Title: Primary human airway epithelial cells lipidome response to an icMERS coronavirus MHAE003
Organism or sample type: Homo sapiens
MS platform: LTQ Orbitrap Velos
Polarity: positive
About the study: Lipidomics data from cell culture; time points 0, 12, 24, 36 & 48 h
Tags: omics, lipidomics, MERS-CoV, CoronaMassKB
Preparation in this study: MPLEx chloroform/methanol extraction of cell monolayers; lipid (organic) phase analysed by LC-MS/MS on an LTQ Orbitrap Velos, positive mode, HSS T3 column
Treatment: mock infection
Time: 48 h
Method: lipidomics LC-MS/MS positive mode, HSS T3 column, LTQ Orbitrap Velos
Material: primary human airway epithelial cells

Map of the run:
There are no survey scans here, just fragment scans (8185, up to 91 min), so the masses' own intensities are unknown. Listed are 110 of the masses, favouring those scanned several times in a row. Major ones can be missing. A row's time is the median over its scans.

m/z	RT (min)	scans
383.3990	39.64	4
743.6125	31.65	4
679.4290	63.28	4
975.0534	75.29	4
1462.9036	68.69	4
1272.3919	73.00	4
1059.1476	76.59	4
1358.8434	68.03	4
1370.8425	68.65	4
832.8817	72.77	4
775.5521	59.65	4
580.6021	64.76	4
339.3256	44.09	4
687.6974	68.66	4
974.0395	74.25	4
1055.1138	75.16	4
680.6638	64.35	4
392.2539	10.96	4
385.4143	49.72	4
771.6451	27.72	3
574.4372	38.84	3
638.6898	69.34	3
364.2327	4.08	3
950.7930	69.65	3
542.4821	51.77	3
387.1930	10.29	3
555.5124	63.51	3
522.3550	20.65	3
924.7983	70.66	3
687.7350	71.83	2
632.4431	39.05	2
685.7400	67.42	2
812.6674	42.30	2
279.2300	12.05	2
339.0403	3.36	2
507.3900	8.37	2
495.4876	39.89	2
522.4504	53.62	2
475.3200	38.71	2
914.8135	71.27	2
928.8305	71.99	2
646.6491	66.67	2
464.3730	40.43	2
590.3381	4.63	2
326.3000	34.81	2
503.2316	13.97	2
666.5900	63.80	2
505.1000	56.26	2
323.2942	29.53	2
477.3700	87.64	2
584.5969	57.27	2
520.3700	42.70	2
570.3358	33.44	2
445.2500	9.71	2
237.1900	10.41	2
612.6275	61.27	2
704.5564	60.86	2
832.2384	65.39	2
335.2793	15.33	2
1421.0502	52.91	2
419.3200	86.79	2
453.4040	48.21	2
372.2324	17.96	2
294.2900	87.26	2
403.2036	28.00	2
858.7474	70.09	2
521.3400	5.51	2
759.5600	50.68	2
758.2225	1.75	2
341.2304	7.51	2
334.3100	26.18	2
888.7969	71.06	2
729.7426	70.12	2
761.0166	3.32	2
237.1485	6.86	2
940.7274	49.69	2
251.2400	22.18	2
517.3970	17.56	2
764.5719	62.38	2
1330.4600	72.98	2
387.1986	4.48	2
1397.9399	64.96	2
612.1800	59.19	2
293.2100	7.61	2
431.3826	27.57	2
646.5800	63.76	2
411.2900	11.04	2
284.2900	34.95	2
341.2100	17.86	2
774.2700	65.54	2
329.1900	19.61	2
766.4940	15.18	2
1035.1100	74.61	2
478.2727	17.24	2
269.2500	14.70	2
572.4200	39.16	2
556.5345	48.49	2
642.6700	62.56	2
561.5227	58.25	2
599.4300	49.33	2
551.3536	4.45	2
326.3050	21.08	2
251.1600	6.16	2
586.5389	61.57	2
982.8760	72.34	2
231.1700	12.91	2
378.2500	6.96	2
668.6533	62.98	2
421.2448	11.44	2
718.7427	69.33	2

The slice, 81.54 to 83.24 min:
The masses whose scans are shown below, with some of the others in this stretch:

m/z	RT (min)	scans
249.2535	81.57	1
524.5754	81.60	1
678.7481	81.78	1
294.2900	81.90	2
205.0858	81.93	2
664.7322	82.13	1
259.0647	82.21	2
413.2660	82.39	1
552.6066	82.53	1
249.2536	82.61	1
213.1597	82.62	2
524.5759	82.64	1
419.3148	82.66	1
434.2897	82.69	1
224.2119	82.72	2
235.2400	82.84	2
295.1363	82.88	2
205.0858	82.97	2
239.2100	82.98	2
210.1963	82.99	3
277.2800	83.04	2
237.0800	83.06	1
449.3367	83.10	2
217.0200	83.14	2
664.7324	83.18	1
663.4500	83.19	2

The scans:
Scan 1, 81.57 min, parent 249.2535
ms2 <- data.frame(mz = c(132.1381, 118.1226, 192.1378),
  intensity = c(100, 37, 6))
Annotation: Low-mass fragments fit 132.1381 C7H18NO+, 118.1226 C6H16NO+.

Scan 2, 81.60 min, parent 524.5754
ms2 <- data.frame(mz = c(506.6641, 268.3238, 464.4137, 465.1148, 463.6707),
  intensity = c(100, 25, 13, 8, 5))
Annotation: Best ion formula, uncertain: C35H74NO+.

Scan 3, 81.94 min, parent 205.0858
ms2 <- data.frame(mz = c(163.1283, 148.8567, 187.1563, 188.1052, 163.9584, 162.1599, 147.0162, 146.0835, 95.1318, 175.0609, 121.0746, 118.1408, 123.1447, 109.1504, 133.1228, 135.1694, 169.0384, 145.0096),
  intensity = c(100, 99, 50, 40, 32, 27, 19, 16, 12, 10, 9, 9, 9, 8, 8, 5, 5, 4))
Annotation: No confident match or formula.

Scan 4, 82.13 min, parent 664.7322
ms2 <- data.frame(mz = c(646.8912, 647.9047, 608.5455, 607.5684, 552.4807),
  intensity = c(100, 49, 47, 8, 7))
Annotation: Reads as inorganic or metal-containing ion.

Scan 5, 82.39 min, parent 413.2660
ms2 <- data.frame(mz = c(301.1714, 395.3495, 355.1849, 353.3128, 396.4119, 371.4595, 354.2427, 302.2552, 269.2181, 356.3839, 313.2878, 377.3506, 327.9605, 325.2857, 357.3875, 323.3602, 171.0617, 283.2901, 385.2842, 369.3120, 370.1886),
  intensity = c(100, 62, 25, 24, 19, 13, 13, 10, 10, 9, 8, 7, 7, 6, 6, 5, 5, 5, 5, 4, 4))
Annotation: Best ion formula, uncertain: C24H38NaO4+.

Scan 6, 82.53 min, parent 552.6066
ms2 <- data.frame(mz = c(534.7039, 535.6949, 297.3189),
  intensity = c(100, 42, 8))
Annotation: Best ion formula, uncertain: C37H78NO+.

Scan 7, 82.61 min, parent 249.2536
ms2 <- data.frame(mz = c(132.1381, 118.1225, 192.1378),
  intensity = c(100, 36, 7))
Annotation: Low-mass fragments fit 132.1381 C7H18NO+, 118.1225 C6H16NO+.

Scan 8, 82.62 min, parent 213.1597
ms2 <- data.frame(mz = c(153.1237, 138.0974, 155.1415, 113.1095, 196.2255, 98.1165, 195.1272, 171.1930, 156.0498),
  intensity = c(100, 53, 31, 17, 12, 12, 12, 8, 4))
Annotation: Composition C11H21N2O2+; not identified further. A better scan would help confirm this. Much of the strong signal is not assigned to this ion.

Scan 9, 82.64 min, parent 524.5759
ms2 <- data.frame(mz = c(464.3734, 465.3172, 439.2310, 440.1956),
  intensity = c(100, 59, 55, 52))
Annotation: Best ion formula, uncertain: C35H74NO+.

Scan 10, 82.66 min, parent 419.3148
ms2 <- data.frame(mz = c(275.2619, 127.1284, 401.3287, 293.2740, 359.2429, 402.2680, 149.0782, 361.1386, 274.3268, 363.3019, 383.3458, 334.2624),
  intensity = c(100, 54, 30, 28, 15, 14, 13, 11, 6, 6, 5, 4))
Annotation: Best ion formula, uncertain: C26H43O4+. A better scan would help confirm this. Much of the strong signal is not assigned to this ion.

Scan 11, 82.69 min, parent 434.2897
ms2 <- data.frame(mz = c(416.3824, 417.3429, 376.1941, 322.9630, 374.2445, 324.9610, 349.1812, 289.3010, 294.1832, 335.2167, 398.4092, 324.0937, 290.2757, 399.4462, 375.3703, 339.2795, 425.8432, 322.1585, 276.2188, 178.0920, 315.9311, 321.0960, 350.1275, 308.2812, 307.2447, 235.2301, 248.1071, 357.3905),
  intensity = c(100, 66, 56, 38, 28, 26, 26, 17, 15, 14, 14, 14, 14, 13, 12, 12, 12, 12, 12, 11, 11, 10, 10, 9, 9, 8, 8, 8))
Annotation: Best ion formula, uncertain: C25H40NO5+. Much of the strong signal is not assigned to this ion.

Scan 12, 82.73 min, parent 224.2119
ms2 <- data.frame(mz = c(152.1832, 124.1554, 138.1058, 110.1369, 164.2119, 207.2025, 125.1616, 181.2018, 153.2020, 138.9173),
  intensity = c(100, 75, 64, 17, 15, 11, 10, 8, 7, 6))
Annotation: Composition C13H26N3+; not identified further. A better scan would help confirm this. Much of the strong signal is not assigned to this ion.

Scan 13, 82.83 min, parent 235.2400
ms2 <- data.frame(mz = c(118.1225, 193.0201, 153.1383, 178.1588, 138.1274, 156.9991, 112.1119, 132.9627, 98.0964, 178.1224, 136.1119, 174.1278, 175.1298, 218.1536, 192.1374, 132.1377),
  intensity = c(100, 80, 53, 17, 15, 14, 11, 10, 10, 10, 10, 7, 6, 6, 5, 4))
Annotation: Possibly a dimer of the ion at 118.1225.

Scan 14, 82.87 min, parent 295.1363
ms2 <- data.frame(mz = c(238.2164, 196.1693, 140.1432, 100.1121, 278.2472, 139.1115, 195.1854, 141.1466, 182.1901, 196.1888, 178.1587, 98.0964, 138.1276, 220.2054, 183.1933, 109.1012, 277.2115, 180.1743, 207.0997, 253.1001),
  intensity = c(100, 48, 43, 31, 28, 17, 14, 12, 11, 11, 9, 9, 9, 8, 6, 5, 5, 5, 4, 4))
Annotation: Low-mass fragments fit 100.1121 C6H14N+, 98.0964 C6H12N+.

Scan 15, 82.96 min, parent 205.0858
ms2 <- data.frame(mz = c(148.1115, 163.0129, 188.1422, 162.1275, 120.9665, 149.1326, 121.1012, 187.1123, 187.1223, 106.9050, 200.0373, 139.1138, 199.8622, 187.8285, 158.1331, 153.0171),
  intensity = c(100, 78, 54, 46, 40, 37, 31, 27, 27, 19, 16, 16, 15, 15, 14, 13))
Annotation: No confident match or formula.

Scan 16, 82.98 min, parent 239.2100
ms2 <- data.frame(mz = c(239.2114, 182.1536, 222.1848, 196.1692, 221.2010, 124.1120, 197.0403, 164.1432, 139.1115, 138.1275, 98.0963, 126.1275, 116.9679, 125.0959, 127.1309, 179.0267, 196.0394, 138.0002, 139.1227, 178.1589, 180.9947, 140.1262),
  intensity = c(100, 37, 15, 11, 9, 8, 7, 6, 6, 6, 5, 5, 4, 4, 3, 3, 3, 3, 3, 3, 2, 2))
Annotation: C14H27N2O+; most likely C14H26N2O as [M+H]+. No structure assigned.
Assigned peaks: 98.0963 C6H12N+; 124.1120 C8H14N+; 125.0959 C8H13O+; 126.1275 C8H16N+; 138.1275 C9H16N+; 139.1115 C9H15O+; 139.1227 C8H15N2+; 164.1432 C11H18N+ loss of C3H9NO; 178.1589 C12H20N+ loss of C2H7NO; 182.1536 C11H20NO+ loss of C3H7N; 196.1692 C12H22NO+ loss of C2H5N; 221.2010 C14H25N2+ loss of H2O; 222.1848 C14H24NO+ loss of NH3; 239.2114 precursor

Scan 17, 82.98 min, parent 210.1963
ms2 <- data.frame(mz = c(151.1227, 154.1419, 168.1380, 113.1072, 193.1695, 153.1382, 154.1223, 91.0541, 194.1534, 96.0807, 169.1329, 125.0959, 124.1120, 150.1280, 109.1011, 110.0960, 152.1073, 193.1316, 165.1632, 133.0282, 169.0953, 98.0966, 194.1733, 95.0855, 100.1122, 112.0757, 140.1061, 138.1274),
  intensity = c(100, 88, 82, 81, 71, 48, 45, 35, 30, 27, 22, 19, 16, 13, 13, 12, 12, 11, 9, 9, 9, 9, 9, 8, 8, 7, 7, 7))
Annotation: C12H24N3+; most likely C12H23N3 as [M+H]+. No structure assigned. A better scan would help confirm this.
Assigned peaks: 91.0541 C7H7+; 95.0855 C7H11+; 96.0807 C6H10N+; 98.0966 C6H12N+; 100.1122 C6H14N+; 109.1011 C8H13+; 110.0960 C7H12N+; 113.1072 C6H13N2+ loss of C6H11N; 124.1120 C8H14N+ loss of C4H10N2; 138.1274 C9H16N+ loss of C3H8N2; 150.1280 C10H16N+ loss of C2H8N2; 151.1227 C9H15N2+ loss of C3H9N; 153.1382 C9H17N2+ loss of C3H7N; 193.1695 C12H21N2+ loss of NH3

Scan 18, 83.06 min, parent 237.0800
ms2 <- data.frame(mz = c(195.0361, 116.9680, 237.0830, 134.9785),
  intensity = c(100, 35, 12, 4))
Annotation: Reads as inorganic or metal-containing ion.

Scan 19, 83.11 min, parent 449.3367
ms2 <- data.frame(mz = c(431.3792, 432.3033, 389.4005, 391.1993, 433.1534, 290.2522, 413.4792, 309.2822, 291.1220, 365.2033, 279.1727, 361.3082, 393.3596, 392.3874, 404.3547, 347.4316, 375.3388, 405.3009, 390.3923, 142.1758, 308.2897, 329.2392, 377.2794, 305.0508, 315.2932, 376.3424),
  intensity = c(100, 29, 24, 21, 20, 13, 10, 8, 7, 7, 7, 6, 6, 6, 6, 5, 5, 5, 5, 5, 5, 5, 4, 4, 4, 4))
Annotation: Best ion formula, uncertain: C26H45N2O4+. Much of the strong signal is not assigned to this ion.

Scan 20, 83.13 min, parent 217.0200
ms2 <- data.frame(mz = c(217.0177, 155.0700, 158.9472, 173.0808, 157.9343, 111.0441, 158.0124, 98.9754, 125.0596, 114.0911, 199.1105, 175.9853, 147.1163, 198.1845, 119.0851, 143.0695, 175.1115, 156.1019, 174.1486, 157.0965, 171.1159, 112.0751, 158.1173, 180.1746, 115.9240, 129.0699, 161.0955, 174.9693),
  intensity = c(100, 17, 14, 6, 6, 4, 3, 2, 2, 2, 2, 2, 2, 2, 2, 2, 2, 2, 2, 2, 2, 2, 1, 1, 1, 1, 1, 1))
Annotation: Not annotated.

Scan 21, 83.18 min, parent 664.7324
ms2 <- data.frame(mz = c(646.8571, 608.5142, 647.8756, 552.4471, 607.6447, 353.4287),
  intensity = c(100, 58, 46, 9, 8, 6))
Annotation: Reads as inorganic or metal-containing ion.

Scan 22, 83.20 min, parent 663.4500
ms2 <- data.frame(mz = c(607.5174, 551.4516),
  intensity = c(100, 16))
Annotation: Composition C42H64O4P+; not identified further. A better scan would help confirm this. Much of the strong signal is not assigned to this ion.

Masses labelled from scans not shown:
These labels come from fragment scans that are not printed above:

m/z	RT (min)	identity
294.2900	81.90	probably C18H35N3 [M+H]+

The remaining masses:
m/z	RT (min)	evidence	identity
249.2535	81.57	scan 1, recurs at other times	unknown (perhaps background, or a peak's tail)
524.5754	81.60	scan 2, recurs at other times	tentatively C35H74NO+ (perhaps background, or a peak's tail)
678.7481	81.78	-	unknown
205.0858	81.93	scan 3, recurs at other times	unknown (perhaps background, or a peak's tail)
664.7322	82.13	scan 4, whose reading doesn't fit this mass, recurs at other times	unknown (perhaps background, or a peak's tail)
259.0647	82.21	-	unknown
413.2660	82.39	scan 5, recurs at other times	tentatively C24H38NaO4+ (perhaps background, or a peak's tail)
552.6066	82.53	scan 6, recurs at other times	tentatively C37H78NO+ (perhaps background, or a peak's tail)
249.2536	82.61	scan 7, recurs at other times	unknown (perhaps background, or a peak's tail)
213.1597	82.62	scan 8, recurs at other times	probably C11H21N2O2+ (the spectrum may be mixed) (perhaps background, or a peak's tail)
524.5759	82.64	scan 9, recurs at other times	tentatively C35H74NO+ (perhaps background, or a peak's tail)
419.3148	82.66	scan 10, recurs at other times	tentatively C26H43O4+ (the spectrum may be mixed) (perhaps background, or a peak's tail)
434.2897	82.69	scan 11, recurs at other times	tentatively C25H40NO5+ (the spectrum may be mixed) (perhaps background, or a peak's tail)
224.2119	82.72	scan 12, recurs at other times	probably C13H26N3+ (the spectrum may be mixed) (perhaps background, or a peak's tail)
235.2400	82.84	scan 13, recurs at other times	unknown (perhaps background, or a peak's tail)
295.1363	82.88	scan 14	unknown
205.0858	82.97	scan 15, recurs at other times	unknown (perhaps background, or a peak's tail)
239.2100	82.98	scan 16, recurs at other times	probably C14H26N2O [M+H]+ (perhaps background, or a peak's tail)
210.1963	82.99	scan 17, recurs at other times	probably C12H23N3 [M+H]+ (perhaps background, or a peak's tail)
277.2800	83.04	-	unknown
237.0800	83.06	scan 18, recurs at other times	probably an inorganic or metal-containing ion (perhaps background, or a peak's tail)
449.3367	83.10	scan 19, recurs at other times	tentatively C26H45N2O4+ (the spectrum may be mixed) (perhaps background, or a peak's tail)
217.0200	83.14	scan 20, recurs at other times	unknown (perhaps background, or a peak's tail)
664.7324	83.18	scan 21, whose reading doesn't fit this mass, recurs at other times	unknown (perhaps background, or a peak's tail)
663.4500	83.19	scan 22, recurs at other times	probably C42H64O4P+ (the spectrum may be mixed) (perhaps background, or a peak's tail)